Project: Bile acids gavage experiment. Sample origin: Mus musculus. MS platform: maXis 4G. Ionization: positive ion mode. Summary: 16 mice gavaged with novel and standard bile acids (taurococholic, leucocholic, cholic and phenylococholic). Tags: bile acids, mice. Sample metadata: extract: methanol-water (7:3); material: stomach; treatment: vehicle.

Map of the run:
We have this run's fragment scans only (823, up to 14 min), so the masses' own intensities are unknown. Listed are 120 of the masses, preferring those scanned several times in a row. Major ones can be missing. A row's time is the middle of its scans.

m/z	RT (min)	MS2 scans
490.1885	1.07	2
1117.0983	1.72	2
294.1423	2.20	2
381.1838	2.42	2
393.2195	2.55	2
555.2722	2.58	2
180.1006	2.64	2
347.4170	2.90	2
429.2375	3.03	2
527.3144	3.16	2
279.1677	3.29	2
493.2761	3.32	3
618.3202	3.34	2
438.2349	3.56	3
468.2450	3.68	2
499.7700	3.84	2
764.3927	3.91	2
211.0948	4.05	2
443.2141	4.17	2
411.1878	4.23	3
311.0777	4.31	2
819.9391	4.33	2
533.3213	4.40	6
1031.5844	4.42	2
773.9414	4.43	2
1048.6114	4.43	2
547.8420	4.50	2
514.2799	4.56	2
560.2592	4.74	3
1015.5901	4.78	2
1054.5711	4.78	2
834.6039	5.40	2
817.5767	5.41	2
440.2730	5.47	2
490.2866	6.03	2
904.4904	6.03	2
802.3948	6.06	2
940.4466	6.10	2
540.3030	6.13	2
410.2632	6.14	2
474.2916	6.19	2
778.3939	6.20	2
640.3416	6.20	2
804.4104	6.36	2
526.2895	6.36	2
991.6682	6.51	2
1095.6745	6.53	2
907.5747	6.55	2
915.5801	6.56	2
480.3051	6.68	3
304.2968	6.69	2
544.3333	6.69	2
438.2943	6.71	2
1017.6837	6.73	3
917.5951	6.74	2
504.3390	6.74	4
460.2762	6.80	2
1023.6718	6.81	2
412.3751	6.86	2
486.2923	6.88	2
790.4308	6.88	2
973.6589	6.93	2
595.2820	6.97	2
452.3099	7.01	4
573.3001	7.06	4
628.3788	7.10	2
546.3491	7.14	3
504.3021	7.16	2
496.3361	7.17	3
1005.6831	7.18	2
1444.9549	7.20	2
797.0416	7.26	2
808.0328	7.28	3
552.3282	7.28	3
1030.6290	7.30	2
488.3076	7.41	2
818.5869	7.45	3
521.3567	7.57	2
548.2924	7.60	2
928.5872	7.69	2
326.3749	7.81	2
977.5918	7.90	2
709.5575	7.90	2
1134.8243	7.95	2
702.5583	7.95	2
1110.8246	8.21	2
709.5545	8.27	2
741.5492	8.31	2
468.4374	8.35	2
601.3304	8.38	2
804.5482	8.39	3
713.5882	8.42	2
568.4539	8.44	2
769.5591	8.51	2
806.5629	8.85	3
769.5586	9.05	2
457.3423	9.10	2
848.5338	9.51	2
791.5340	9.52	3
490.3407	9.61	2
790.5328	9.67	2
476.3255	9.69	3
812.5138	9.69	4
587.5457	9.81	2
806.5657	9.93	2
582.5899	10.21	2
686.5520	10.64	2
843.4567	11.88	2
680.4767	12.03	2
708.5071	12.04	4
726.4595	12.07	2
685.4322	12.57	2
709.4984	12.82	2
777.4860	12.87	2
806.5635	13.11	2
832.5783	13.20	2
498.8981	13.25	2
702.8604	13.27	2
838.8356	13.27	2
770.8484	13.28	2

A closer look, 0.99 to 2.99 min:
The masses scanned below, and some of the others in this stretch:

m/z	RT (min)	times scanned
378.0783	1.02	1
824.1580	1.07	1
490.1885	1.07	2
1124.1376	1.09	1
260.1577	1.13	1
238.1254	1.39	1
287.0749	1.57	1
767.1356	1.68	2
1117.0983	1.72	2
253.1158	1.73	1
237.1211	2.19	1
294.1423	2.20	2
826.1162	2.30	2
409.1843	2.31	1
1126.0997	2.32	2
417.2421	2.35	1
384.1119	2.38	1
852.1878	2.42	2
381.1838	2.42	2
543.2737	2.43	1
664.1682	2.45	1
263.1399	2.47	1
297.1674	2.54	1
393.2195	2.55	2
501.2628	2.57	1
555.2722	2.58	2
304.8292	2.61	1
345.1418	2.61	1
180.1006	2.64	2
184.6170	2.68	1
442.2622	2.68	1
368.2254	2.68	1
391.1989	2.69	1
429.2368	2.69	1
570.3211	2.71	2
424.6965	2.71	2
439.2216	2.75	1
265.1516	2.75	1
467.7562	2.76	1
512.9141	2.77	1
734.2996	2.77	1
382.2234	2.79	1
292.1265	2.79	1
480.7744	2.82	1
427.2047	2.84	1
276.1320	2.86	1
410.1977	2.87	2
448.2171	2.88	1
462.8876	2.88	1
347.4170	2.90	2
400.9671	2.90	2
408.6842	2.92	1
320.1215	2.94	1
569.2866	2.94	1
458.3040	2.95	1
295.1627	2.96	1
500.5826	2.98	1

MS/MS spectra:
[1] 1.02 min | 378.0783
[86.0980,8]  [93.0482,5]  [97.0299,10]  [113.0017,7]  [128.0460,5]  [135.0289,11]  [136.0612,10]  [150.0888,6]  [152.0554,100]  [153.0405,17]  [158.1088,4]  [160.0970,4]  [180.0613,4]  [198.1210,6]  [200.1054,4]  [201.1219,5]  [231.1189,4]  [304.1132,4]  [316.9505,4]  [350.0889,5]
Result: Best ion formula, uncertain: C11H17N5O8P+.
Assigned peaks:
- 128.0460 C4H6N3O2+
- 135.0289 C4H7O5+
- 152.0554 C4H10NO5+
- 180.0613 C4H10N3O5+
Chance of each structure for C11H16N5O8P [M+H]+:
- 0.09 COP(=O)(O)OCC1OC(n2cnc3c(=O)[nH]c(N)nc32)C(O)C1O
- 0.05 COC1C(COP(=O)(O)O)OC(n2cnc3c(=O)[nH]c(N)nc32)C1O
- 0.05 CC1(O)C(O)C(COP(=O)(O)O)OC1n1cnc2c(=O)[nH]c(N)nc21
- 0.05 COC1C(O)C(COP(=O)(O)O)OC1n1cnc2c(=O)[nH]c(N)nc21
- 0.04 COP(=O)(O)OC1C(O)C(CO)OC1n1cnc2c(=O)[nH]c(N)nc21
- 0.72 something else

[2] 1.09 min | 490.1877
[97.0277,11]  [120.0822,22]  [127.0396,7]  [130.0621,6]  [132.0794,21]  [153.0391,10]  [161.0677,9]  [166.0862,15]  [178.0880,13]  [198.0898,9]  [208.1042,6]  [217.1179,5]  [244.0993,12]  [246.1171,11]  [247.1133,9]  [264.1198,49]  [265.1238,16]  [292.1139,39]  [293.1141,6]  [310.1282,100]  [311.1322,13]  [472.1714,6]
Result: Likely formula C21H31NO12 ([M+H]+, ion C21H32NO12+). Likely class: Carboxylic acids and derivatives.
Assigned peaks:
- 97.0277 C5H5O2+
- 127.0396 C6H7O3+
- 153.0391 C4H9O6+
- 166.0862 C9H12NO2+
- 310.1282 C15H20NO6+
Chance of each structure for C21H31NO12 [M+H]+:
- 0.24 O=C(O)C(Cc1ccccc1)NCC1(O)OCC(O)C(OC2OC(CO)C(O)C(O)C2O)C1O
- 0.06 O=C(O)C(Cc1ccccc1)NCC1(O)OC(CO)C(OC2OC(CO)C(O)C(O)C2O)C1O (in silico)
- 0.70 something else

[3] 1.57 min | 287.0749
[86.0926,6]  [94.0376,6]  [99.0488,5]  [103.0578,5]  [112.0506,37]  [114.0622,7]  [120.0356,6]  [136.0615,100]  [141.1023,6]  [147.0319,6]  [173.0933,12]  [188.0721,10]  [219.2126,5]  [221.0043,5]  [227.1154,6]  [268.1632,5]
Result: By mass alone: 112.0506 C4H6N3O+. Formula: undetermined. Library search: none.

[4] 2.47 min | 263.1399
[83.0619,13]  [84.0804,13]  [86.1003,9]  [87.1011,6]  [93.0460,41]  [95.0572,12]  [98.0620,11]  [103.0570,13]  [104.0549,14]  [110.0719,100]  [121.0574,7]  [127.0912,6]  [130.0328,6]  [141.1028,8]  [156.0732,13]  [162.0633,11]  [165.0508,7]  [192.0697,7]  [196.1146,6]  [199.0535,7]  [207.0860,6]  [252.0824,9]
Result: By mass alone: 141.1028 C7H13N2O+, 84.0804 C5H10N+. Formula: undetermined. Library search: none.

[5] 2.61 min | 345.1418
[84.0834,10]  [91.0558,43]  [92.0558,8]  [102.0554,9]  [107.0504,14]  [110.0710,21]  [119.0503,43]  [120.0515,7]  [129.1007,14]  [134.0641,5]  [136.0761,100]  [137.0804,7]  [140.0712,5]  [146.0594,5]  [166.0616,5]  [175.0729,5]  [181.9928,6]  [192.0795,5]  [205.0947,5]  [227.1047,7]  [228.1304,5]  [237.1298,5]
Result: Likely formula C18H20N2O5 ([M+H]+, ion C18H21N2O5+).

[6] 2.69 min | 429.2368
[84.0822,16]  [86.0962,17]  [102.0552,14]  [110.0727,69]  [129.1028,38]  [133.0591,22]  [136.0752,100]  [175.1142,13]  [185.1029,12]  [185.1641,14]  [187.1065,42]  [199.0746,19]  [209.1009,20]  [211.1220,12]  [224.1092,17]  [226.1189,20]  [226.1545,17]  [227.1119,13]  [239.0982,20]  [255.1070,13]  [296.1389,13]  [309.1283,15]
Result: By mass alone: 129.1028 C6H13N2O+, 102.0552 C4H8NO2+, 86.0962 C5H12N+. Commonly read as 86.0962 (leucine or isoleucine immonium), though other structures fit. Formula: undetermined. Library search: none.

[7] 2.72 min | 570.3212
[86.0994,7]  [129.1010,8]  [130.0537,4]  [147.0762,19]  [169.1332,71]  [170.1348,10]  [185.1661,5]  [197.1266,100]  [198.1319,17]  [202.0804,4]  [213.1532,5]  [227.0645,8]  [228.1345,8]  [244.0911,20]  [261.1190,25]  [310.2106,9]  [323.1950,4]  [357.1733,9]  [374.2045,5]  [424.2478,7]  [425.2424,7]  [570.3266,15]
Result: Likely formula C25H43N7O8 ([M+H]+, ion C25H44N7O8+). Likely class: Polypeptides.
Assigned peaks:
- 147.0762 C5H11N2O3+
- 169.1332 C9H17N2O+
- 197.1266 C8H15N5O+•
- 228.1345 C10H18N3O3+
- 261.1190 C9H17N4O5+
- 357.1733 C10H25N6O8+
- 374.2045 C15H28N5O6+
- 570.3266 C25H44N7O8+ precursor

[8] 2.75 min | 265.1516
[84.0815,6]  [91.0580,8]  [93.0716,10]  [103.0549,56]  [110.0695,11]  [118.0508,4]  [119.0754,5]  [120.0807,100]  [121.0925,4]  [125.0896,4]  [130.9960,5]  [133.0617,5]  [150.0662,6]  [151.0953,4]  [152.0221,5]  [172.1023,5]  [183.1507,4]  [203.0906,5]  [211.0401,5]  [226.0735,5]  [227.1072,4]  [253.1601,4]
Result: Likely formula C14H20N2O3 ([M+H]+, ion C14H21N2O3+). Likely class: Carboxylic acids and derivatives. A better scan would help confirm this.
Assigned peaks:
- 84.0815 C5H10N+
- 103.0549 C8H7+
- 118.0508 C4H8NO3+
- 120.0807 C8H10N+
- 133.0617 C4H9N2O3+

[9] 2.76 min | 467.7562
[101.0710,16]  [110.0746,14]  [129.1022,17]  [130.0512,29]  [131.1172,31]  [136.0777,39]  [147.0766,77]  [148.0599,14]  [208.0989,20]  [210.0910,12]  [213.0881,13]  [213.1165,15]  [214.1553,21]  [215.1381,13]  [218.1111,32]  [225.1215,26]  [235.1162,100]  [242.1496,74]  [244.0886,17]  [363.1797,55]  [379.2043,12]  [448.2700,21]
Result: By mass alone: 147.0766 C5H11N2O3+, 129.1022 C6H13N2O+, 101.0710 C4H9N2O+. Formula: undetermined. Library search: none.

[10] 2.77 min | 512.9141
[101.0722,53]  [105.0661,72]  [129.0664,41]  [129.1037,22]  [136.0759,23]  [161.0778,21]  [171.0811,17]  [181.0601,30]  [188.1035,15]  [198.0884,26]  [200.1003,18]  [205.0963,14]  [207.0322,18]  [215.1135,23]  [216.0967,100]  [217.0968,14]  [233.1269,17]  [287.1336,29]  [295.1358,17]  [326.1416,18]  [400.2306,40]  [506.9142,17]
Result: By mass alone: 136.0759 C8H10NO+, 129.0664 C5H9N2O2+, 105.0661 C3H9N2O2+. Commonly read as 136.0759 (tyrosine immonium), though other structures fit. Formula: undetermined. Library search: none.

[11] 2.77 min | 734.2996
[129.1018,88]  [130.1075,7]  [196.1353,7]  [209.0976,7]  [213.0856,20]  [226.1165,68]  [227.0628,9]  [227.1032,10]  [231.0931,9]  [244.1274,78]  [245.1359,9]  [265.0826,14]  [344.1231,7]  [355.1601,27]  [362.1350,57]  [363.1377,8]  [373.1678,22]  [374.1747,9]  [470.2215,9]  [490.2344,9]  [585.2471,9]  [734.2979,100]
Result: Formula: undetermined. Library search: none.

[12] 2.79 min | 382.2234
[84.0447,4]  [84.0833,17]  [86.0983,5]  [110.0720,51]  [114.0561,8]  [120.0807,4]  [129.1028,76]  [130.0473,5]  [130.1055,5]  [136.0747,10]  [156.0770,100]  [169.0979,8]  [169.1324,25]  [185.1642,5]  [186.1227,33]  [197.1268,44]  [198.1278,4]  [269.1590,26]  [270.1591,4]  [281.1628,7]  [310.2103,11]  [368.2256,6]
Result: By mass alone: 156.0770 C6H10N3O2+, 129.1028 C6H13N2O+. Formula: undetermined. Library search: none.

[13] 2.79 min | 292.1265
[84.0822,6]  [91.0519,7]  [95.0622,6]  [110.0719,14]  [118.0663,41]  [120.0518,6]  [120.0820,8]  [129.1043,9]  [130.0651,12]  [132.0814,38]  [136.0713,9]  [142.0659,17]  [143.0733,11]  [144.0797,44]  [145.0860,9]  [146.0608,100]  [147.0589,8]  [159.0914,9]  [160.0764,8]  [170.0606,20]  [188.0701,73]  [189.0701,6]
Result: Tentatively NC(CO)C(=O)NC(Cc1c[nH]c2ccccc12)C(=O)O or a related isomer (C14H17N3O4, [M+H]+). Likely class: Carboxylic acids and derivatives.
Assigned peaks:
- 110.0719 C5H8N3+
- 130.0651 C9H8N+
- 132.0814 C9H10N+
- 136.0713 C3H10N3O3+
- 142.0659 C10H8N+
- 143.0733 C10H9N+•
- 146.0608 C9H8NO+
- 159.0914 C10H11N2+
- 160.0764 C10H10NO+
- 170.0606 C11H8NO+
- 188.0701 C11H10NO2+

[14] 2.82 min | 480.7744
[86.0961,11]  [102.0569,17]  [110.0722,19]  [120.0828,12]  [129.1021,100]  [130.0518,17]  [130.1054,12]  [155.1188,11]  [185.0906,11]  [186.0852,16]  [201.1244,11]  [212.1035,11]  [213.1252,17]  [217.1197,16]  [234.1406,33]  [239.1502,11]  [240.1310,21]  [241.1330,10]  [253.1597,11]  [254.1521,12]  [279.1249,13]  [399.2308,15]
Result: By mass alone: 129.1021 C6H13N2O+, 86.0961 C5H12N+. Formula: undetermined. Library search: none.

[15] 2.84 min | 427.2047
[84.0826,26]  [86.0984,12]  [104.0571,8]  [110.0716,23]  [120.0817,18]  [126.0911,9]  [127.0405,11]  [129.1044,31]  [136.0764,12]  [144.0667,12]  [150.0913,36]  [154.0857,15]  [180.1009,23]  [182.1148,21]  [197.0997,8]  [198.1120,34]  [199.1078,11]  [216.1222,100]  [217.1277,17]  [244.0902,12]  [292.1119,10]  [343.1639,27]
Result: By mass alone: 150.0913 C9H12NO+, 136.0764 C8H10NO+, 110.0716 C5H8N3+. Commonly read as 110.0716 (histidine immonium), though other structures fit. Formula: undetermined. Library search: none.

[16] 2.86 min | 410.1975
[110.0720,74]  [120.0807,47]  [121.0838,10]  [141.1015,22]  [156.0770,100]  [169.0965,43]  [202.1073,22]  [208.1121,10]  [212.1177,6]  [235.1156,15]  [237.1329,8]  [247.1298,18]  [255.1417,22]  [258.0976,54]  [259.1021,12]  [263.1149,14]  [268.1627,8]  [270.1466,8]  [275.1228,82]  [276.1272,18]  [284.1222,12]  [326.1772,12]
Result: By mass alone: 156.0770 C6H10N3O2+, 120.0807 C8H10N+. Commonly read as 120.0807 (phenylalanine immonium), though other structures fit. Formula: undetermined. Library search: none.

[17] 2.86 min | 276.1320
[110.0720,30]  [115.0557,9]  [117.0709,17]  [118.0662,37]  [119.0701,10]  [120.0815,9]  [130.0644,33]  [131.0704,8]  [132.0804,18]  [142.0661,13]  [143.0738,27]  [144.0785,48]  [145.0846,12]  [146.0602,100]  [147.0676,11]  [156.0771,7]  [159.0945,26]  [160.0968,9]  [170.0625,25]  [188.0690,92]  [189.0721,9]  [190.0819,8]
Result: Tentatively Alanyl-tryptophan, CC(N)C(=O)NC(Cc1c[nH]c2ccccc12)C(=O)O or a related isomer (C14H17N3O3, [M+H]+). Likely class: Carboxylic acids and derivatives.
Assigned peaks:
- 110.0720 C5H8N3+
- 117.0709 C9H9+
- 118.0662 C8H8N+
- 120.0815 C8H10N+
- 130.0644 C9H8N+
- 132.0804 C9H10N+
- 142.0661 C10H8N+
- 143.0738 C10H9N+•
- 146.0602 C9H8NO+
- 147.0676 C9H9NO+•
- 156.0771 C6H10N3O2+

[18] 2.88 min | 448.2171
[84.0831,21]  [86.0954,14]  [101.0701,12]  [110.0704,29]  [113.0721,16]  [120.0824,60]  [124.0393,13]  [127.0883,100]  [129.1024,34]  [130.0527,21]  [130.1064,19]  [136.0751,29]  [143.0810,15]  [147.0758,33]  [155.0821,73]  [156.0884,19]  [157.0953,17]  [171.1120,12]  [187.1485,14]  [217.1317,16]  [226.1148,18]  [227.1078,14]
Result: By mass alone: 155.0821 C7H11N2O2+, 143.0810 C6H11N2O2+, 129.1024 C6H13N2O+, 124.0393 C6H6NO2+. Formula: undetermined. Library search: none.

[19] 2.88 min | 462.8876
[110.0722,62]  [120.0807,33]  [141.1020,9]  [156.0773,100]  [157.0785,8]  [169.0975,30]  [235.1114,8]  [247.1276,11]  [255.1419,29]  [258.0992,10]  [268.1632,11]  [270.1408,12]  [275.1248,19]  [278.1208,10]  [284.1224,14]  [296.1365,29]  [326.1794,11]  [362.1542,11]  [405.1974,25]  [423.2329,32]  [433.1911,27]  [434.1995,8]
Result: By mass alone: 169.0975 C8H13N2O2+, 120.0807 C8H10N+. Commonly read as 120.0807 (phenylalanine immonium), though other structures fit. Formula: undetermined. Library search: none.

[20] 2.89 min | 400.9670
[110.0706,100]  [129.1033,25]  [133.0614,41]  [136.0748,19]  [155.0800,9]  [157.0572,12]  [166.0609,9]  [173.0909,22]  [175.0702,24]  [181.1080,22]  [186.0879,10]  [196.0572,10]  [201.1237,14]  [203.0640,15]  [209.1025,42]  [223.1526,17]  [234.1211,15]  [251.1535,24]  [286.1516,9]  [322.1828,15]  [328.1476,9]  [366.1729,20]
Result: Formula: undetermined. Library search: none.

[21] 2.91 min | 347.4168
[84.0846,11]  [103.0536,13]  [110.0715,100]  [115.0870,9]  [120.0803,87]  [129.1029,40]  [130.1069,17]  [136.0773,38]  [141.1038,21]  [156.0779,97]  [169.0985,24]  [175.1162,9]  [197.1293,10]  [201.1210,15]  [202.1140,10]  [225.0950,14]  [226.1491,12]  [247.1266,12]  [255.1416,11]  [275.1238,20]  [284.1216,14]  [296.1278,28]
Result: By mass alone: 129.1029 C6H13N2O+, 120.0803 C8H10N+, 115.0870 C5H11N2O+, 110.0715 C5H8N3+, 103.0536 C8H7+. Commonly read as 120.0803 (phenylalanine immonium), 110.0715 (histidine immonium), though other structures fit. Formula: undetermined. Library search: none.

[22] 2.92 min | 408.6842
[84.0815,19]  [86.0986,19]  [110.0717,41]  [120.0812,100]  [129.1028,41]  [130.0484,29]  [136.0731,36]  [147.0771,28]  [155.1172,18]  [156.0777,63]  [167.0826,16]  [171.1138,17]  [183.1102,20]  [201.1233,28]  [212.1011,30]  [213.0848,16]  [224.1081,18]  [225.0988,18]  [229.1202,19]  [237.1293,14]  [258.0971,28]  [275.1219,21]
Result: By mass alone: 147.0771 C5H11N2O3+, 129.1028 C6H13N2O+, 120.0812 C8H10N+, 84.0815 C5H10N+. Commonly read as 120.0812 (phenylalanine immonium), 84.0815 (lysine or pipecolate immonium), though other structures fit. Formula: undetermined. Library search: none.

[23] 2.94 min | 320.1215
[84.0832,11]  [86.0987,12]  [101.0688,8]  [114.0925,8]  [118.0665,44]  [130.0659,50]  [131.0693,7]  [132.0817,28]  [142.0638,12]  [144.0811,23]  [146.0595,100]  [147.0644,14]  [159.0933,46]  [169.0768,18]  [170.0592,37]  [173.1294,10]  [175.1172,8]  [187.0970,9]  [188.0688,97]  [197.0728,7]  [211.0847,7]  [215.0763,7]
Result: Tentatively aspartyltryptophan, NC(CC(=O)O)C(=O)NC(Cc1c[nH]c2ccccc12)C(=O)O or a related isomer (C15H17N3O5, [M+H]+). Likely class: Carboxylic acids and derivatives.
Assigned peaks:
- 114.0925 C6H12NO+
- 130.0659 C9H8N+
- 132.0817 C9H10N+
- 144.0811 C10H10N+
- 146.0595 C9H8NO+
- 169.0768 C11H9N2+
- 170.0592 C11H8NO+
- 187.0970 C9H15O4+

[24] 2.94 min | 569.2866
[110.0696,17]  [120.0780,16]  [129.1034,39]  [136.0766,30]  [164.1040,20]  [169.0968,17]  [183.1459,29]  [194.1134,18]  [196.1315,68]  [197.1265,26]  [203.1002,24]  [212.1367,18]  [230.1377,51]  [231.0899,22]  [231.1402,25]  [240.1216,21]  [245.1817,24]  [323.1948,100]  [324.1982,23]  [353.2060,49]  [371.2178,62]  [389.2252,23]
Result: Formula: undetermined. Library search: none.

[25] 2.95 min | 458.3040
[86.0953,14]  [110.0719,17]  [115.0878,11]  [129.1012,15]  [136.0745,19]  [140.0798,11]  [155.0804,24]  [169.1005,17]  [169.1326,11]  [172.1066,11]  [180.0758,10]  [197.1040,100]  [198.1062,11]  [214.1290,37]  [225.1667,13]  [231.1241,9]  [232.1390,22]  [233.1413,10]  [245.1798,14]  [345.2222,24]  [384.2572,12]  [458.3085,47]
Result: Likely formula C20H39N7O5 ([M+H]+, ion C20H40N7O5+). A better scan would help confirm this.
Assigned peaks:
- 110.0719 C5H8N3+
- 136.0745 C6H8N4+•
- 155.0804 C5H9N5O+•
- 169.1005 C13H13+
- 180.0758 C6H8N6O+•
- 197.1040 C8H13N4O2+
- 225.1667 C6H21N6O3+
- 231.1241 C12H15N4O+
- 458.3085 C20H40N7O5+ precursor

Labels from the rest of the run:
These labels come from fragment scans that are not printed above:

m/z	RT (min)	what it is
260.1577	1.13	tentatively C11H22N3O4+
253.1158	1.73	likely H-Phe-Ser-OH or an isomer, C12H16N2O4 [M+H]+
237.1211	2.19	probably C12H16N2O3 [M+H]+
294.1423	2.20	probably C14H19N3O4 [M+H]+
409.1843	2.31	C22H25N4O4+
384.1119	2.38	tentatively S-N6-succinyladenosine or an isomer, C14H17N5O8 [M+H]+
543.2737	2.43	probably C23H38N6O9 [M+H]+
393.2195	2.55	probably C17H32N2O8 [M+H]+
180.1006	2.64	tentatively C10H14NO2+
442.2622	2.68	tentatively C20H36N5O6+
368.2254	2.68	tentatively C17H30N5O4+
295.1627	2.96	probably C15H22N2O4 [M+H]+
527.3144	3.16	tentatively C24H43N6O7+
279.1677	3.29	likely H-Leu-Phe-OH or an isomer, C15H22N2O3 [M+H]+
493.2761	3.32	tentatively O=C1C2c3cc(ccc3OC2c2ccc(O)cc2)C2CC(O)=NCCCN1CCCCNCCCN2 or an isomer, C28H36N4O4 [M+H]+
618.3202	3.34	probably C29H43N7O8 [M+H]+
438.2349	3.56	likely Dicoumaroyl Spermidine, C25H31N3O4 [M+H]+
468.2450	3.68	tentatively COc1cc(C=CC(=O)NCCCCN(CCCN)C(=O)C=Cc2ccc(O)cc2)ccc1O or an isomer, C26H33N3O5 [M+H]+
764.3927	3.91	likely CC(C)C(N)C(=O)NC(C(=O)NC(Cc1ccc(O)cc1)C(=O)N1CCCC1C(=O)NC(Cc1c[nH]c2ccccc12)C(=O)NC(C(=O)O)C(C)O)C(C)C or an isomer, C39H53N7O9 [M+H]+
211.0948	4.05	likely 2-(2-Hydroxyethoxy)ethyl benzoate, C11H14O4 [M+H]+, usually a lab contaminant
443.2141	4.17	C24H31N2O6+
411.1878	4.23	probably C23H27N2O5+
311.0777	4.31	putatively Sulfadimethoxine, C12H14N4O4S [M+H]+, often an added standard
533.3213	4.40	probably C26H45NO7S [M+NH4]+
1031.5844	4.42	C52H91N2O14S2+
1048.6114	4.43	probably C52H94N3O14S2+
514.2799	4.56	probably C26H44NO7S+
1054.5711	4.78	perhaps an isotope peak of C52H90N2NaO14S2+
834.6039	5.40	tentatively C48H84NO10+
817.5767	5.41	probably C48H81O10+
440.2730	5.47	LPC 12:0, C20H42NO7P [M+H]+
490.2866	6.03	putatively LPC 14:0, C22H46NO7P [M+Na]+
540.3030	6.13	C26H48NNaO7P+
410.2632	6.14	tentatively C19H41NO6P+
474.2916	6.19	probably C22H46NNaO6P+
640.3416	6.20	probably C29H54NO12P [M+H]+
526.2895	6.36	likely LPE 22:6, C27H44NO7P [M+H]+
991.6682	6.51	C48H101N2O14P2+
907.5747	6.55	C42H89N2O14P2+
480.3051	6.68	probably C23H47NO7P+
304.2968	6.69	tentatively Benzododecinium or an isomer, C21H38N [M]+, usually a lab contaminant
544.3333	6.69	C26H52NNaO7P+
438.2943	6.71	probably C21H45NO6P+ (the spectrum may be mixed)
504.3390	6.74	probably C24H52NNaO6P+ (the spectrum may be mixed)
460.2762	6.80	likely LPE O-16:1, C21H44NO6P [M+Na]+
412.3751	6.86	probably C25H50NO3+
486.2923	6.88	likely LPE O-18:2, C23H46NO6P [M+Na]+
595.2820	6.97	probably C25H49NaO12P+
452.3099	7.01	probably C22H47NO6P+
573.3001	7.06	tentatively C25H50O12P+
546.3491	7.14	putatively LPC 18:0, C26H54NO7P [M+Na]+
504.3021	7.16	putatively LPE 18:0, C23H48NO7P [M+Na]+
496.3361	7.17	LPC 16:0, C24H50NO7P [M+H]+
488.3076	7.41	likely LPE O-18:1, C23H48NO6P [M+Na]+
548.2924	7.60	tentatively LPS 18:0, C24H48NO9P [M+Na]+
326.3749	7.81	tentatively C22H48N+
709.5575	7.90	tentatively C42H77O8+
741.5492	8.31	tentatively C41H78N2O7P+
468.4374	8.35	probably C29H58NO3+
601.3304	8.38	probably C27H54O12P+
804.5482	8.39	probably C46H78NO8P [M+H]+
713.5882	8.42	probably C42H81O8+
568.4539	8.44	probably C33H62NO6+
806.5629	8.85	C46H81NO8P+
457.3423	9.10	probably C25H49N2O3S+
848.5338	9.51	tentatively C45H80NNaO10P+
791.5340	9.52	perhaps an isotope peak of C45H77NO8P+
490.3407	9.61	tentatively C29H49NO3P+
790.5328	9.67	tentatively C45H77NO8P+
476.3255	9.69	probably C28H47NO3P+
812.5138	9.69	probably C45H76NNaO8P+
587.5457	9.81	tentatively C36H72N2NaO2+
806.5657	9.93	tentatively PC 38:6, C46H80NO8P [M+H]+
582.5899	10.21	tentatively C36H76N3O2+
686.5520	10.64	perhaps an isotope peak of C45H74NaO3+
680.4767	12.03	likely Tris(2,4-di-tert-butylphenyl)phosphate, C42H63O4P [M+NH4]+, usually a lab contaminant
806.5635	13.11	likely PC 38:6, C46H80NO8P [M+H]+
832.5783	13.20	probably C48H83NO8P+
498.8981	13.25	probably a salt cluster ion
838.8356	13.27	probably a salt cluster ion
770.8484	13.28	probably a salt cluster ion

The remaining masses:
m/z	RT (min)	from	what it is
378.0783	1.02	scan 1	tentatively C11H17N5O8P+
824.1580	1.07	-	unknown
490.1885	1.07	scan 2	probably C21H31NO12 [M+H]+
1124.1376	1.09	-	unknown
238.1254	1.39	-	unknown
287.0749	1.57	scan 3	unknown
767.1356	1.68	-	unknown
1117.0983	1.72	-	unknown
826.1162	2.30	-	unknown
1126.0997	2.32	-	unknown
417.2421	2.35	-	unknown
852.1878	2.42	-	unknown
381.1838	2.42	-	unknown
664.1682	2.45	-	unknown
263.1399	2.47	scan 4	unknown
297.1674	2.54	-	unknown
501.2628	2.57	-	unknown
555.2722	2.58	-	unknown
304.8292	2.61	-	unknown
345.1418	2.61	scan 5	probably C18H20N2O5 [M+H]+
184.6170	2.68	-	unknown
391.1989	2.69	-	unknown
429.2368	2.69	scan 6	unknown
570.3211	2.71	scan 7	probably C25H43N7O8 [M+H]+
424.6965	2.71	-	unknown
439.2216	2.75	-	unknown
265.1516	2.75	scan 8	probably C14H20N2O3 [M+H]+
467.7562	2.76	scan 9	unknown
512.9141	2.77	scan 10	unknown
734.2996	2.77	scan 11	unknown
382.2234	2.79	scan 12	unknown
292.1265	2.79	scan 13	tentatively NC(CO)C(=O)NC(Cc1c[nH]c2ccccc12)C(=O)O or an isomer, C14H17N3O4 [M+H]+
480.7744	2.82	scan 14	unknown
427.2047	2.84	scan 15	unknown
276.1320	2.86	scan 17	tentatively Alanyl-tryptophan or an isomer, C14H17N3O3 [M+H]+
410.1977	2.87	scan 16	unknown
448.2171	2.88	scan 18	unknown
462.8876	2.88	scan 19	unknown
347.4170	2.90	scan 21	unknown
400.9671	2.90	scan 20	unknown
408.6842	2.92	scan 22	unknown
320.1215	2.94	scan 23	tentatively aspartyltryptophan or an isomer, C15H17N3O5 [M+H]+
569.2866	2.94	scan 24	unknown
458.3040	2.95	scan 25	probably C20H39N7O5 [M+H]+
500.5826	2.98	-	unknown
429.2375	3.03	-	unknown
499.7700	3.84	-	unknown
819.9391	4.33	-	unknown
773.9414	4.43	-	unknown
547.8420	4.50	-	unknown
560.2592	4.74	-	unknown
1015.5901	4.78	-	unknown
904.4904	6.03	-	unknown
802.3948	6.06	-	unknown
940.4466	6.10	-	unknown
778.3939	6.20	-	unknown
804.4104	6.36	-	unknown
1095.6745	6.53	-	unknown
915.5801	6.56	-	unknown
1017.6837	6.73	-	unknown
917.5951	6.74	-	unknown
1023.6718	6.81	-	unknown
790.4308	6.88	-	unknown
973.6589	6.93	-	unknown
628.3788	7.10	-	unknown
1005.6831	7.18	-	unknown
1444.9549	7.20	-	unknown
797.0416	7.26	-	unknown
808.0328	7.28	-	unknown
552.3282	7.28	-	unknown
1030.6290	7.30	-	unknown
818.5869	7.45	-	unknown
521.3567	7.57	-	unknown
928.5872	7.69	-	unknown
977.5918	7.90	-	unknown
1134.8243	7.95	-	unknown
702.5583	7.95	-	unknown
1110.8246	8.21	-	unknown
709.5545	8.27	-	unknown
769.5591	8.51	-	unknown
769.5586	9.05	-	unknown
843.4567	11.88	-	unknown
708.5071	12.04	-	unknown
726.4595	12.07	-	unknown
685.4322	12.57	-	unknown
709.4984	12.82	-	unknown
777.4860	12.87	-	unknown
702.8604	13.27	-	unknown